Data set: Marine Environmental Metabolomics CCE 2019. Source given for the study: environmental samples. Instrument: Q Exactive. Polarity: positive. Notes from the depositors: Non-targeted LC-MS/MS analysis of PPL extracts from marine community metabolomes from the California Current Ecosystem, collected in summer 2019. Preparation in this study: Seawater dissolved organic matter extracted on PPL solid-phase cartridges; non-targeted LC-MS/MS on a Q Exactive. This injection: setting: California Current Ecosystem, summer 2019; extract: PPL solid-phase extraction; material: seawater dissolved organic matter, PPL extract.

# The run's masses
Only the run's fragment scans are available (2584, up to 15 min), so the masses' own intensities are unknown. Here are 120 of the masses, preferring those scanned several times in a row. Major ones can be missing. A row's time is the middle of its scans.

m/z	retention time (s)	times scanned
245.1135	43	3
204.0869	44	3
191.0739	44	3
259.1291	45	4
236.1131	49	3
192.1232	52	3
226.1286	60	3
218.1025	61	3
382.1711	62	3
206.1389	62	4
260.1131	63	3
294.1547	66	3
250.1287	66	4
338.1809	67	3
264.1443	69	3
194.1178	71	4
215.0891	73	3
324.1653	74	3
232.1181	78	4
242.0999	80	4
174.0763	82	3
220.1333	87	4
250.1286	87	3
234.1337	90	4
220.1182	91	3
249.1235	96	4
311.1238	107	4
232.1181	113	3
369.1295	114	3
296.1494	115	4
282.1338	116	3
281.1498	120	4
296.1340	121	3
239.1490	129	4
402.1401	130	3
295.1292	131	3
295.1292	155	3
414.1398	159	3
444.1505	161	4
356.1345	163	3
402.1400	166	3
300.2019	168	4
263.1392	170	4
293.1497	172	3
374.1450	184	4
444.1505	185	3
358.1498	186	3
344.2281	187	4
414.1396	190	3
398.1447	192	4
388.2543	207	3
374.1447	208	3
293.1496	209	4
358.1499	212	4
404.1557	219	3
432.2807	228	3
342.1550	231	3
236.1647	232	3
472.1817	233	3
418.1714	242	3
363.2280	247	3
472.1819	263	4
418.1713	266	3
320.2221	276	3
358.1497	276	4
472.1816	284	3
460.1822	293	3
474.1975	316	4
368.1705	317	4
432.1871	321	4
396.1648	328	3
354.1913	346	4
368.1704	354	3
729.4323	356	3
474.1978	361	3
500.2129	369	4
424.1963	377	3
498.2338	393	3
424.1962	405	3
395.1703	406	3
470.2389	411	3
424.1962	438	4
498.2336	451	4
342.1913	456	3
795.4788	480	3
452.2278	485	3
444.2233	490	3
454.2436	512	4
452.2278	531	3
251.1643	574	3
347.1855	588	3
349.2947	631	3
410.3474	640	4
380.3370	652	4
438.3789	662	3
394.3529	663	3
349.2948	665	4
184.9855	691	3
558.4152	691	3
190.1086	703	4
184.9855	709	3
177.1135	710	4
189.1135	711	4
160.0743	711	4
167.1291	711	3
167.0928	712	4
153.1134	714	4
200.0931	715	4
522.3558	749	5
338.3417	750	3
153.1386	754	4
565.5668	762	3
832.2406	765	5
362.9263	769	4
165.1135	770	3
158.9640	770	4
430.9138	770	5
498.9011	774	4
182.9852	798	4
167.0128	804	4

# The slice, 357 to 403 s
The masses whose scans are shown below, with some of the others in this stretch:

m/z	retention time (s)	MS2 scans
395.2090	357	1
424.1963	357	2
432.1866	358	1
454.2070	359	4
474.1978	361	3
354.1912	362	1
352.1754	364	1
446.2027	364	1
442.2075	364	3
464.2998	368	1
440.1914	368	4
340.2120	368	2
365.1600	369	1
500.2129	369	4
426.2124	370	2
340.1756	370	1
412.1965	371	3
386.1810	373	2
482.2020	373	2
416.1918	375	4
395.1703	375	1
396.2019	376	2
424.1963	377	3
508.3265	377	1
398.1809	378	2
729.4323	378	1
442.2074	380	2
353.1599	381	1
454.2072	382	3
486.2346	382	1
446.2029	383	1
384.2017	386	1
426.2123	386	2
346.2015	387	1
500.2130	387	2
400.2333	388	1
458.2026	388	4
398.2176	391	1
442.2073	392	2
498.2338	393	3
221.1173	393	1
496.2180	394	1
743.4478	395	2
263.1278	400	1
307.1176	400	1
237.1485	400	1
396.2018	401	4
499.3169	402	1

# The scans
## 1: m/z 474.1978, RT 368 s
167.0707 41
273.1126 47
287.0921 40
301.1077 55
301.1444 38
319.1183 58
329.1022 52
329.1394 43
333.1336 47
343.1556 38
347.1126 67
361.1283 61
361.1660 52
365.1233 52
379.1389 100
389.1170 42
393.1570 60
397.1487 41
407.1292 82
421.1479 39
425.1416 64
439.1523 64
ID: Composition C21H32NO11+; not identified further. Confidence 0.97.
Peak assignments:
393.1570 C20H25O8+
379.1389 C19H23O8+
365.1233 C18H21O8+
361.1660 C20H25O6+
361.1283 C19H21O7+
347.1126 C18H19O7+
343.1556 C20H23O5+
333.1336 C18H21O6+
329.1394 C19H21O5+
329.1022 C18H17O6+
301.1444 C18H21O4+
167.0707 C9H11O3+

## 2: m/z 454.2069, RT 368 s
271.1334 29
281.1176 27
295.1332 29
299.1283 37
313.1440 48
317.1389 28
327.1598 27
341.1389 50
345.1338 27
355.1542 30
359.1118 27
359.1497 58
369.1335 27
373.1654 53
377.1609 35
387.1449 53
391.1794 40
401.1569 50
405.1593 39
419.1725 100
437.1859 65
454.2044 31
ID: C22H32NO9+; most likely C22H28O9 as [M+NH4]+. No structure assigned. Confidence 0.97.
Peak assignments:
454.2044 C22H32NO9+ precursor
419.1725 C22H27O8+ loss of H2O + NH3
387.1449 C21H23O7+
377.1609 C20H25O7+ loss of C2H7NO2
373.1654 C21H25O6+
369.1335 C21H21O6+
359.1497 C20H23O6+
355.1542 C21H23O5+
345.1338 C19H21O6+
341.1389 C20H21O5+
327.1598 C20H23O4+
317.1389 C18H21O5+
313.1440 C19H21O4+
295.1332 C19H19O3+
271.1334 C17H19O3+

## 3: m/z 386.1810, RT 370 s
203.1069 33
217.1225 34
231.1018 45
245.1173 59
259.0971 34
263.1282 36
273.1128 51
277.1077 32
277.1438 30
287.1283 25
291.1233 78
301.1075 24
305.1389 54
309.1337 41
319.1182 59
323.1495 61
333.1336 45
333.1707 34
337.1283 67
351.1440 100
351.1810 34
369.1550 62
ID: C18H28NO8+; most likely C18H24O8 as [M+NH4]+. No structure assigned. Confidence 0.99.
Peak assignments:
369.1550 C18H25O8+ loss of NH3
351.1440 C18H23O7+ loss of H2O + NH3
337.1283 C17H21O7+
333.1336 C18H21O6+ loss of 2 H2O + NH3
323.1495 C17H23O6+ loss of CH5NO2
319.1182 C17H19O6+
309.1337 C16H21O6+ loss of C2H7NO2
305.1389 C17H21O5+
301.1075 C17H17O5+
291.1233 C16H19O5+
287.1283 C17H19O4+
277.1438 C16H21O4+
277.1077 C15H17O5+
273.1128 C16H17O4+
263.1282 C15H19O4+
259.0971 C15H15O4+
245.1173 C15H17O3+
217.1225 C14H17O2+
203.1069 C13H15O2+

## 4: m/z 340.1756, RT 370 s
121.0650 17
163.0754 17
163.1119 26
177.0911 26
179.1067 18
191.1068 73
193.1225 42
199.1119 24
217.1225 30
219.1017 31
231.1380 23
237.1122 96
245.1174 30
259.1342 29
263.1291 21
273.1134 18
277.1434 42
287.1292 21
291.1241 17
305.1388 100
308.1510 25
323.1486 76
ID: Composition C17H26NO6+; not identified further. Confidence 1.00.
Peak assignments:
308.1510 C16H22NO5+ loss of CH4O
305.1388 C17H21O5+ loss of H2O + NH3
291.1241 C16H19O5+
287.1292 C17H19O4+ loss of 2 H2O + NH3
277.1434 C16H21O4+ loss of CH5NO2
273.1134 C16H17O4+
263.1291 C15H19O4+ loss of C2H7NO2
259.1342 C16H19O3+
245.1174 C15H17O3+
237.1122 C13H17O4+
231.1380 C15H19O2+
219.1017 C13H15O3+
217.1225 C14H17O2+
199.1119 C14H15O+
193.1225 C12H17O2+
191.1068 C12H15O2+
179.1067 C11H15O2+
177.0911 C11H13O2+
163.1119 C11H15O+
163.0754 C10H11O2+
121.0650 C8H9O+

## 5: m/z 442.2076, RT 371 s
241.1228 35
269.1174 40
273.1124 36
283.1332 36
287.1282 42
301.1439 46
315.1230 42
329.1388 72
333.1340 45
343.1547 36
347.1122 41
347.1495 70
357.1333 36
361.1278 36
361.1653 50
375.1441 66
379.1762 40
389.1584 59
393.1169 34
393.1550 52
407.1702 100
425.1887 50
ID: C21H32NO9+; most likely C21H28O9 as [M+NH4]+. No structure assigned. Confidence 0.99.
Peak assignments:
407.1702 C21H27O8+ loss of H2O + NH3
393.1550 C20H25O8+
379.1762 C20H27O7+ loss of CH5NO2
375.1441 C20H23O7+
361.1653 C20H25O6+
357.1333 C20H21O6+
347.1495 C19H23O6+
343.1547 C20H23O5+
333.1340 C18H21O6+
329.1388 C19H21O5+
315.1230 C18H19O5+
301.1439 C18H21O4+
283.1332 C18H19O3+
241.1228 C16H17O2+

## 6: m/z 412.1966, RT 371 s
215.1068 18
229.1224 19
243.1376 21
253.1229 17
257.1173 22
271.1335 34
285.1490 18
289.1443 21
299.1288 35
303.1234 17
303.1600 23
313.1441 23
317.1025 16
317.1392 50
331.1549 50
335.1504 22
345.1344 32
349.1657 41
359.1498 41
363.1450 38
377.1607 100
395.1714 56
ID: C20H30NO8+; most likely C20H26O8 as [M+NH4]+. No structure assigned. Confidence 0.97.
Peak assignments:
395.1714 C20H27O8+ loss of NH3
377.1607 C20H25O7+ loss of H2O + NH3
363.1450 C19H23O7+
359.1498 C20H23O6+ loss of 2 H2O + NH3
349.1657 C19H25O6+ loss of CH5NO2
345.1344 C19H21O6+
335.1504 C18H23O6+ loss of C2H7NO2
331.1549 C19H23O5+
317.1392 C18H21O5+
317.1025 C17H17O6+
313.1441 C19H21O4+
303.1600 C18H23O4+
303.1234 C17H19O5+
299.1288 C18H19O4+
289.1443 C17H21O4+
285.1490 C18H21O3+
271.1335 C17H19O3+
253.1229 C17H17O2+
229.1224 C15H17O2+
215.1068 C14H15O2+

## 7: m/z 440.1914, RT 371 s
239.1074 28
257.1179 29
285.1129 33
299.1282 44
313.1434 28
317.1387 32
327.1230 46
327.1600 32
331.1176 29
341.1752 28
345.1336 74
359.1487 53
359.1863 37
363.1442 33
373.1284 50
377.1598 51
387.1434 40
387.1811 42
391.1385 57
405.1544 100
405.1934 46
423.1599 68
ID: Composition C21H30NO9+; not identified further. Confidence 0.99.
Peak assignments:
405.1544 C21H25O8+ loss of H2O + NH3
377.1598 C20H25O7+ loss of CH5NO2
373.1284 C20H21O7+
363.1442 C19H23O7+ loss of C2H7NO2
345.1336 C19H21O6+
331.1176 C18H19O6+
327.1600 C20H23O4+
327.1230 C19H19O5+
317.1387 C18H21O5+
313.1434 C19H21O4+
299.1282 C18H19O4+
257.1179 C16H17O3+
239.1074 C16H15O2+

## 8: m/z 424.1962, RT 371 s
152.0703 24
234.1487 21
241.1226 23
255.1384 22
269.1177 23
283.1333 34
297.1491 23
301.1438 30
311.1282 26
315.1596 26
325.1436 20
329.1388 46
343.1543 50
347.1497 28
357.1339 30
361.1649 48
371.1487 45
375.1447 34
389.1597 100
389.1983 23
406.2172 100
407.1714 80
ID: Composition C21H30NO8+; not identified further. Confidence 0.99.
Peak assignments:
407.1714 C21H27O8+ loss of NH3
389.1597 C21H25O7+ loss of H2O + NH3
375.1447 C20H23O7+
361.1649 C20H25O6+ loss of CH5NO2
357.1339 C20H21O6+
347.1497 C19H23O6+ loss of C2H7NO2
343.1543 C20H23O5+
329.1388 C19H21O5+
325.1436 C20H21O4+
315.1596 C19H23O4+
311.1282 C19H19O4+
301.1438 C18H21O4+
297.1491 C19H21O3+
283.1333 C18H19O3+
255.1384 C17H19O2+
241.1226 C16H17O2+
234.1487 C14H20NO2+
152.0703 C8H10NO2+

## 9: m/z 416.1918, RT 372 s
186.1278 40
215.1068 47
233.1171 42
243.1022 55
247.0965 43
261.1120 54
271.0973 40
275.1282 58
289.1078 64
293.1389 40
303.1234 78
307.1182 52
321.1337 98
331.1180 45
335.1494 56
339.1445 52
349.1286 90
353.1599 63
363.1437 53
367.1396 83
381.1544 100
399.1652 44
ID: Composition C19H30NO9+; not identified further. Confidence 1.00.
Peak assignments:
399.1652 C19H27O9+ loss of NH3
381.1544 C19H25O8+ loss of H2O + NH3
367.1396 C18H23O8+
363.1437 C19H23O7+ loss of 2 H2O + NH3
353.1599 C18H25O7+ loss of CH5NO2
349.1286 C18H21O7+
339.1445 C17H23O7+ loss of C2H7NO2
335.1494 C18H23O6+
331.1180 C18H19O6+
321.1337 C17H21O6+
307.1182 C16H19O6+
303.1234 C17H19O5+
293.1389 C16H21O5+
289.1078 C16H17O5+
275.1282 C16H19O4+
271.0973 C16H15O4+
233.1171 C14H17O3+
215.1068 C14H15O2+
186.1278 C13H16N+

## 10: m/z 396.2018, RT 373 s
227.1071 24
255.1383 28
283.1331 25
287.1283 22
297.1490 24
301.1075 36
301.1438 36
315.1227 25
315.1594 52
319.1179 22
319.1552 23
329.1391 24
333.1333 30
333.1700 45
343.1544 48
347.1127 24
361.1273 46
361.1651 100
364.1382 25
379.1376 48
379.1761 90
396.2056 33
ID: C20H30NO7+; most likely C20H26O7 as [M+NH4]+. No structure assigned. Confidence 0.95.
Peak assignments:
396.2056 C20H30NO7+ precursor
379.1761 C20H27O7+ loss of NH3
361.1651 C20H25O6+ loss of H2O + NH3
343.1544 C20H23O5+ loss of 2 H2O + NH3
333.1700 C19H25O5+ loss of CH5NO2
333.1333 C18H21O6+
329.1391 C19H21O5+
319.1552 C18H23O5+ loss of C2H7NO2
319.1179 C17H19O6+
315.1594 C19H23O4+
315.1227 C18H19O5+
301.1438 C18H21O4+
301.1075 C17H17O5+
297.1490 C19H21O3+
287.1283 C17H19O4+
283.1331 C18H19O3+
255.1383 C17H19O2+

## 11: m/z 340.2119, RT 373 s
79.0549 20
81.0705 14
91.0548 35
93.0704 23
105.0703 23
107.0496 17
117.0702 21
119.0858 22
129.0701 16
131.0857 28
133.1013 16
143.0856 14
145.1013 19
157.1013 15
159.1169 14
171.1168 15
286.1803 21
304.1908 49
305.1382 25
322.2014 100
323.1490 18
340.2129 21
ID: Composition C18H30NO5+; not identified further. Confidence 1.00.
Peak assignments:
340.2129 C18H30NO5+ precursor
322.2014 C18H28NO4+ loss of H2O
304.1908 C18H26NO3+ loss of 2 H2O
286.1803 C18H24NO2+ loss of 3 H2O
171.1168 C13H15+
159.1169 C12H15+
157.1013 C12H13+
145.1013 C11H13+
143.0856 C11H11+
133.1013 C10H13+
131.0857 C10H11+
129.0701 C10H9+
119.0858 C9H11+
117.0702 C9H9+
107.0496 C7H7O+
105.0703 C8H9+
93.0704 C7H9+
91.0548 C7H7+
81.0705 C6H9+
79.0549 C6H7+

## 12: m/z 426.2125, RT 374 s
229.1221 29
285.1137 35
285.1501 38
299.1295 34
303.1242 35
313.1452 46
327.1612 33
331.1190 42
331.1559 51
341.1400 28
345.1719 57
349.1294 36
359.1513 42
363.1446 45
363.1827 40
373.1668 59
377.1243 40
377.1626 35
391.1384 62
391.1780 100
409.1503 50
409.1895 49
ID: C21H32NO8+; most likely C21H28O8 as [M+NH4]+. No structure assigned. Confidence 0.95.
Peak assignments:
391.1780 C21H27O7+ loss of H2O + NH3
373.1668 C21H25O6+ loss of 2 H2O + NH3
363.1827 C20H27O6+ loss of CH5NO2
363.1446 C19H23O7+
359.1513 C20H23O6+
349.1294 C18H21O7+
345.1719 C20H25O5+
341.1400 C20H21O5+
331.1559 C19H23O5+
331.1190 C18H19O6+
327.1612 C20H23O4+
313.1452 C19H21O4+
299.1295 C18H19O4+
285.1501 C18H21O3+

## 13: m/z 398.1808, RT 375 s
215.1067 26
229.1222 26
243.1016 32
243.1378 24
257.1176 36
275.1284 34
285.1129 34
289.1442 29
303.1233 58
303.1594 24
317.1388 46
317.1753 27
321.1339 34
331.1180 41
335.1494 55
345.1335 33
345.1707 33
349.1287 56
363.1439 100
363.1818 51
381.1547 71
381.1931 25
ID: C19H28NO8+; most likely C19H24O8 as [M+NH4]+. No structure assigned. Confidence 0.99.
Peak assignments:
381.1547 C19H25O8+ loss of NH3
363.1439 C19H23O7+ loss of H2O + NH3
349.1287 C18H21O7+
345.1335 C19H21O6+ loss of 2 H2O + NH3
335.1494 C18H23O6+ loss of CH5NO2
331.1180 C18H19O6+
321.1339 C17H21O6+ loss of C2H7NO2
317.1388 C18H21O5+
303.1594 C18H23O4+ loss of CH5NO4
303.1233 C17H19O5+
289.1442 C17H21O4+
285.1129 C17H17O4+
275.1284 C16H19O4+
257.1176 C16H17O3+
229.1222 C15H17O2+
215.1067 C14H15O2+

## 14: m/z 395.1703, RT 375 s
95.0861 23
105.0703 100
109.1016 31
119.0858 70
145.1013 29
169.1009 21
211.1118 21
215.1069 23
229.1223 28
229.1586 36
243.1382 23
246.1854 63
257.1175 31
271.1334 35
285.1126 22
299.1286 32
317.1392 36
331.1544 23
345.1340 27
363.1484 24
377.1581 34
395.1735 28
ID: C20H27O8+; most likely C20H26O8 as [M+H]+. No structure assigned. Confidence 0.96.
Peak assignments:
395.1735 C20H27O8+ precursor
345.1340 C19H21O6+
331.1544 C19H23O5+ loss of CH2O2 + H2O
317.1392 C18H21O5+ loss of C2H6O3
299.1286 C18H19O4+
285.1126 C17H17O4+
271.1334 C17H19O3+
257.1175 C16H17O3+
243.1382 C16H19O2+
229.1586 C16H21O+
229.1223 C15H17O2+
215.1069 C14H15O2+
211.1118 C15H15O+
169.1009 C13H13+
145.1013 C11H13+
119.0858 C9H11+
109.1016 C8H13+
105.0703 C8H9+
95.0861 C7H11+

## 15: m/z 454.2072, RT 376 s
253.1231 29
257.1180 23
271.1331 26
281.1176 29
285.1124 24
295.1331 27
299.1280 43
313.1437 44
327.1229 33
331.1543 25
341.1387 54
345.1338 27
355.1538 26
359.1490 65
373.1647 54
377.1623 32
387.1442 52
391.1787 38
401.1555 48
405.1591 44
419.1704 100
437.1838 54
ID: C22H32NO9+; most likely C22H28O9 as [M+NH4]+. No structure assigned. Confidence 0.98.
Peak assignments:
437.1838 C22H29O9+ loss of NH3
419.1704 C22H27O8+ loss of H2O + NH3
387.1442 C21H23O7+
377.1623 C20H25O7+ loss of C2H7NO2
373.1647 C21H25O6+
359.1490 C20H23O6+
345.1338 C19H21O6+
341.1387 C20H21O5+
331.1543 C19H23O5+
327.1229 C19H19O5+
313.1437 C19H21O4+
295.1331 C19H19O3+
271.1331 C17H19O3+
257.1180 C16H17O3+

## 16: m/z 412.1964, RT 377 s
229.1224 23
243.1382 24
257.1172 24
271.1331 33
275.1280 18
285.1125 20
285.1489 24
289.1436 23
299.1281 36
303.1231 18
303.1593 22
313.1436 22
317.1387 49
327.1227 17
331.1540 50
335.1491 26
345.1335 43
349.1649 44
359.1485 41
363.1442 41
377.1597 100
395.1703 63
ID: C20H30NO8+; most likely C20H26O8 as [M+NH4]+. No structure assigned. Confidence 0.96.
Peak assignments:
395.1703 C20H27O8+ loss of NH3
377.1597 C20H25O7+ loss of H2O + NH3
363.1442 C19H23O7+
349.1649 C19H25O6+ loss of CH5NO2
345.1335 C19H21O6+
335.1491 C18H23O6+ loss of C2H7NO2
331.1540 C19H23O5+
327.1227 C19H19O5+
317.1387 C18H21O5+
313.1436 C19H21O4+
303.1593 C18H23O4+
303.1231 C17H19O5+
299.1281 C18H19O4+
289.1436 C17H21O4+
285.1489 C18H21O3+
285.1125 C17H17O4+
275.1280 C16H19O4+
271.1331 C17H19O3+
243.1382 C16H19O2+
229.1224 C15H17O2+

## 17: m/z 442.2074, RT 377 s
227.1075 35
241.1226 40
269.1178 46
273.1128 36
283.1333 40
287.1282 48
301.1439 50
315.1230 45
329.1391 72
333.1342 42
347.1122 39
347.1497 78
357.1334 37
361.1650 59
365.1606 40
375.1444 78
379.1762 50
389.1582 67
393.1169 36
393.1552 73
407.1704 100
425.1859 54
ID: C21H32NO9+; most likely C21H28O9 as [M+NH4]+. No structure assigned. Confidence 0.98.
Peak assignments:
407.1704 C21H27O8+ loss of H2O + NH3
393.1552 C20H25O8+
379.1762 C20H27O7+ loss of CH5NO2
375.1444 C20H23O7+
365.1606 C19H25O7+ loss of C2H7NO2
361.1650 C20H25O6+
357.1334 C20H21O6+
347.1497 C19H23O6+
333.1342 C18H21O6+
329.1391 C19H21O5+
315.1230 C18H19O5+
301.1439 C18H21O4+
283.1333 C18H19O3+
241.1226 C16H17O2+
227.1075 C15H15O2+

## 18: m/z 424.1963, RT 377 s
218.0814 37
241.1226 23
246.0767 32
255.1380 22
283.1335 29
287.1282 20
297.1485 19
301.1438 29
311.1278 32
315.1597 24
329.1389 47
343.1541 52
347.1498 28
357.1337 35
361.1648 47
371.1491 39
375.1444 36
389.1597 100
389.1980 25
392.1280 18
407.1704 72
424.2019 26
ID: Composition C21H30NO8+; not identified further. Confidence 0.99.
Peak assignments:
424.2019 C21H30NO8+ precursor
407.1704 C21H27O8+ loss of NH3
389.1597 C21H25O7+ loss of H2O + NH3
375.1444 C20H23O7+
371.1491 C21H23O6+ loss of 2 H2O + NH3
361.1648 C20H25O6+ loss of CH5NO2
357.1337 C20H21O6+
347.1498 C19H23O6+ loss of C2H7NO2
343.1541 C20H23O5+
329.1389 C19H21O5+
315.1597 C19H23O4+
311.1278 C19H19O4+
301.1438 C18H21O4+
297.1485 C19H21O3+
287.1282 C17H19O4+
283.1335 C18H19O3+
255.1380 C17H19O2+
246.0767 C13H12NO4+
241.1226 C16H17O2+
218.0814 C12H12NO3+

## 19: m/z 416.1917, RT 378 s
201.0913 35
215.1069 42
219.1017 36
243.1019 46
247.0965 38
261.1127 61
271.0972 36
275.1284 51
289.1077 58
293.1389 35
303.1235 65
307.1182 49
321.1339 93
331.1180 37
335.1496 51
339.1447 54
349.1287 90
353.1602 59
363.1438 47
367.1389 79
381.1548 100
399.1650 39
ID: C19H30NO9+; most likely C19H26O9 as [M+NH4]+. No structure assigned. Confidence 0.98.
Peak assignments:
399.1650 C19H27O9+ loss of NH3
381.1548 C19H25O8+ loss of H2O + NH3
367.1389 C18H23O8+
363.1438 C19H23O7+ loss of 2 H2O + NH3
353.1602 C18H25O7+ loss of CH5NO2
349.1287 C18H21O7+
339.1447 C17H23O7+ loss of C2H7NO2
335.1496 C18H23O6+
331.1180 C18H19O6+
321.1339 C17H21O6+
307.1182 C16H19O6+
303.1235 C17H19O5+
293.1389 C16H21O5+
289.1077 C16H17O5+
275.1284 C16H19O4+
271.0972 C16H15O4+
219.1017 C13H15O3+
215.1069 C14H15O2+
201.0913 C13H13O2+

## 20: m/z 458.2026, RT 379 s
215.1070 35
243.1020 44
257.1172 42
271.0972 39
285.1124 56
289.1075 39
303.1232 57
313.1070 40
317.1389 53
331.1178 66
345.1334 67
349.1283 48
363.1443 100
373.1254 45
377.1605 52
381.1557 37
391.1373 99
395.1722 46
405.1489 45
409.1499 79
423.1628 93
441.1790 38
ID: C21H32NO10+; most likely C21H28O10 as [M+NH4]+. No structure assigned. Confidence 0.97.
Peak assignments:
409.1499 C20H25O9+
395.1722 C20H27O8+ loss of CH5NO2
381.1557 C19H25O8+ loss of C2H7NO2
377.1605 C20H25O7+
363.1443 C19H23O7+
349.1283 C18H21O7+
345.1334 C19H21O6+
331.1178 C18H19O6+
317.1389 C18H21O5+
313.1070 C18H17O5+
243.1020 C15H15O3+
215.1070 C14H15O2+

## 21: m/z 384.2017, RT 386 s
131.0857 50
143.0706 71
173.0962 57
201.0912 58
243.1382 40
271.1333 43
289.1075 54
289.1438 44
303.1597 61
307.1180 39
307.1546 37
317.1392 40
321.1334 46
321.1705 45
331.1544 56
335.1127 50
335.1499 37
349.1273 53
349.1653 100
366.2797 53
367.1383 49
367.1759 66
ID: C19H30NO7+; most likely C19H26O7 as [M+NH4]+. No structure assigned. Confidence 0.95.
Peak assignments:
367.1759 C19H27O7+ loss of NH3
349.1653 C19H25O6+ loss of H2O + NH3
335.1499 C18H23O6+
331.1544 C19H23O5+ loss of 2 H2O + NH3
321.1705 C18H25O5+ loss of CH5NO2
321.1334 C17H21O6+
317.1392 C18H21O5+
307.1546 C17H23O5+ loss of C2H7NO2
307.1180 C16H19O6+
303.1597 C18H23O4+
289.1438 C17H21O4+
289.1075 C16H17O5+
271.1333 C17H19O3+
243.1382 C16H19O2+
201.0912 C13H13O2+
173.0962 C12H13O+
143.0706 C7H11O3+
131.0857 C10H11+
Chance of each structure for C19H26O7 [M+NH4]+:
0.04 CC1=C2C(=O)C(O)C3(C)C4C(=O)OC(C4C)C(O)C3C2(C)C(O)C(O)C1
0.04 COC(=O)C1(CC2OC2C(=O)C(C)C)CC2C(C)(C)OC(=O)C2(C)C1=O
0.04 Oidiolactone H, COC(=O)C=C1C2(C)CCCC3(C)C(=O)OC(C32)C2OC12C(OC)OC
0.88 not listed

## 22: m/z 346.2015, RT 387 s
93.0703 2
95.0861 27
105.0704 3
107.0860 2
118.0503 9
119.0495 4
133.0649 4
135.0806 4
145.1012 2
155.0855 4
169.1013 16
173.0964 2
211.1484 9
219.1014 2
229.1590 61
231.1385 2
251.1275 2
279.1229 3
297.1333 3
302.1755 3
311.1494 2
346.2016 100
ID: Composition C20H28NO4+; not identified further. Confidence 1.00.
Peak assignments:
346.2016 C20H28NO4+ precursor
302.1755 C18H24NO3+ loss of C2H4O
231.1385 C15H19O2+
229.1590 C16H21O+
211.1484 C16H19+
169.1013 C13H13+
155.0855 C12H11+
135.0806 C9H11O+
133.0649 C9H9O+
119.0495 C8H7O+
118.0503 C4H8NO3+
105.0704 C8H9+
95.0861 C7H11+

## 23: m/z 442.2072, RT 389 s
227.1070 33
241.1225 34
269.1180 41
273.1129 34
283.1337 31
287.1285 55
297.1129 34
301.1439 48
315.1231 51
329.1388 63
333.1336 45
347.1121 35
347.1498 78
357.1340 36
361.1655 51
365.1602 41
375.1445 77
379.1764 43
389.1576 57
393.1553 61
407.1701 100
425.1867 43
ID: C21H32NO9+; most likely C21H28O9 as [M+NH4]+. No structure assigned. Confidence 0.99.
Peak assignments:
407.1701 C21H27O8+ loss of H2O + NH3
393.1553 C20H25O8+
379.1764 C20H27O7+ loss of CH5NO2
375.1445 C20H23O7+
365.1602 C19H25O7+ loss of C2H7NO2
361.1655 C20H25O6+
357.1340 C20H21O6+
347.1498 C19H23O6+
333.1336 C18H21O6+
329.1388 C19H21O5+
315.1231 C18H19O5+
301.1439 C18H21O4+
297.1129 C18H17O4+
283.1337 C18H19O3+
241.1225 C16H17O2+
227.1070 C15H15O2+

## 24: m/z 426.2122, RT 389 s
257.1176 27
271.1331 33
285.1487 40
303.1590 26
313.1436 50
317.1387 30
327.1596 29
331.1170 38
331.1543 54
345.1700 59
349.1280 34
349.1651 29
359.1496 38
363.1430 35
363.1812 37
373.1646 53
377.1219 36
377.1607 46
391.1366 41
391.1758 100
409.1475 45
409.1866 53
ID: C21H32NO8+; most likely C21H28O8 as [M+NH4]+. No structure assigned. Confidence 0.95.
Peak assignments:
409.1866 C21H29O8+ loss of NH3
391.1758 C21H27O7+ loss of H2O + NH3
377.1607 C20H25O7+
373.1646 C21H25O6+ loss of 2 H2O + NH3
363.1812 C20H27O6+ loss of CH5NO2
359.1496 C20H23O6+
349.1651 C19H25O6+ loss of C2H7NO2
345.1700 C20H25O5+
331.1543 C19H23O5+
327.1596 C20H23O4+
317.1387 C18H21O5+
313.1436 C19H21O4+
303.1590 C18H23O4+
285.1487 C18H21O3+

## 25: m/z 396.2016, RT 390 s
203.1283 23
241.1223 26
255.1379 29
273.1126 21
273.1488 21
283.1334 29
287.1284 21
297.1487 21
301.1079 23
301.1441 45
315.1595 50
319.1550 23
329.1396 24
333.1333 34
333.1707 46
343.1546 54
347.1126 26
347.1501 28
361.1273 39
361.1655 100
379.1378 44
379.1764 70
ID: C20H30NO7+; most likely C20H26O7 as [M+NH4]+. No structure assigned. Confidence 0.95.
Peak assignments:
379.1764 C20H27O7+ loss of NH3
361.1655 C20H25O6+ loss of H2O + NH3
347.1501 C19H23O6+
343.1546 C20H23O5+ loss of 2 H2O + NH3
333.1707 C19H25O5+ loss of CH5NO2
333.1333 C18H21O6+
329.1396 C19H21O5+
319.1550 C18H23O5+ loss of C2H7NO2
315.1595 C19H23O4+
301.1441 C18H21O4+
301.1079 C17H17O5+
297.1487 C19H21O3+
287.1284 C17H19O4+
283.1334 C18H19O3+
273.1488 C17H21O3+
255.1379 C17H19O2+
203.1283 C10H19O4+

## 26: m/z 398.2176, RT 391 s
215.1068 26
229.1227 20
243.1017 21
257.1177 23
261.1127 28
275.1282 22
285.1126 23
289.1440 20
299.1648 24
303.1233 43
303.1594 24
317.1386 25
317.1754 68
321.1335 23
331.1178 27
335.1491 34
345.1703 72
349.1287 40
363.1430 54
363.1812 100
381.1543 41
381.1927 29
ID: C20H32NO7+; most likely C20H28O7 as [M+NH4]+. No structure assigned. Confidence 0.97.
Peak assignments:
381.1927 C20H29O7+ loss of NH3
363.1812 C20H27O6+ loss of H2O + NH3
345.1703 C20H25O5+ loss of 2 H2O + NH3
335.1491 C18H23O6+
321.1335 C17H21O6+
317.1754 C19H25O4+
317.1386 C18H21O5+
303.1594 C18H23O4+
303.1233 C17H19O5+
299.1648 C19H23O3+
289.1440 C17H21O4+
285.1126 C17H17O4+
215.1068 C14H15O2+

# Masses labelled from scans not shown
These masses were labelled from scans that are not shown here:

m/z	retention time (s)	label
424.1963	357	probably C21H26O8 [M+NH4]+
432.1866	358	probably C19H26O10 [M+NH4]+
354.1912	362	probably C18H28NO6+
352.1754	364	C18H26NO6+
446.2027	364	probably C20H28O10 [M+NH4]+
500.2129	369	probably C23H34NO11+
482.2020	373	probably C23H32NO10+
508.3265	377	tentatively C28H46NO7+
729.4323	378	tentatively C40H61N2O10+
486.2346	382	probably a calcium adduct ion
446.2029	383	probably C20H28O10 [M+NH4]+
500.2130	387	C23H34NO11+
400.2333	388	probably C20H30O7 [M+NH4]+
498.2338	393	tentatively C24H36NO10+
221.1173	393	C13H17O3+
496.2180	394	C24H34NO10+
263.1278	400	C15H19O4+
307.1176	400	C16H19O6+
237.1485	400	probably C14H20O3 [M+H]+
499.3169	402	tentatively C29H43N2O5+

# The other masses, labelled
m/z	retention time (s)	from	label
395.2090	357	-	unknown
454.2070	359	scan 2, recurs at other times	probably C22H28O9 [M+NH4]+ (perhaps background, or a peak's tail)
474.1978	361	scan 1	C21H32NO11+
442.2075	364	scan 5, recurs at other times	probably C21H28O9 [M+NH4]+ (perhaps background, or a peak's tail)
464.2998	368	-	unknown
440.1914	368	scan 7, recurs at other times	C21H30NO9+ (perhaps background, or a peak's tail)
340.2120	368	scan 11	C18H30NO5+
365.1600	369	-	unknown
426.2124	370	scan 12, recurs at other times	probably C21H28O8 [M+NH4]+ (perhaps background, or a peak's tail)
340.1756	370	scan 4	C17H26NO6+
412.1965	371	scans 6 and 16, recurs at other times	probably C20H26O8 [M+NH4]+ (perhaps background, or a peak's tail)
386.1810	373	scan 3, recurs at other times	probably C18H24O8 [M+NH4]+ (perhaps background, or a peak's tail)
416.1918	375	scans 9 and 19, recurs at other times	probably C19H26O9 [M+NH4]+ (perhaps background, or a peak's tail)
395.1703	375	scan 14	probably C20H26O8 [M+H]+
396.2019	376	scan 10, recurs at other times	probably C20H26O7 [M+NH4]+ (perhaps background, or a peak's tail)
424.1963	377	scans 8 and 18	C21H30NO8+
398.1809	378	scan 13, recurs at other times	probably C19H24O8 [M+NH4]+ (perhaps background, or a peak's tail)
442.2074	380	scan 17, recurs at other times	probably C21H28O9 [M+NH4]+ (perhaps background, or a peak's tail)
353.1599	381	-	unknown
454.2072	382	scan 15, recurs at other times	probably C22H28O9 [M+NH4]+ (perhaps background, or a peak's tail)
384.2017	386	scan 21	probably C19H26O7 [M+NH4]+
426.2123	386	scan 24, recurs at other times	probably C21H28O8 [M+NH4]+ (perhaps background, or a peak's tail)
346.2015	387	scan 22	C20H28NO4+
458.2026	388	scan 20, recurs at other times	probably C21H28O10 [M+NH4]+ (perhaps background, or a peak's tail)
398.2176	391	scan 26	probably C20H28O7 [M+NH4]+
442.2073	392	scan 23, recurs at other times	probably C21H28O9 [M+NH4]+ (perhaps background, or a peak's tail)
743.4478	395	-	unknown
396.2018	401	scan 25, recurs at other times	probably C20H26O7 [M+NH4]+ (perhaps background, or a peak's tail)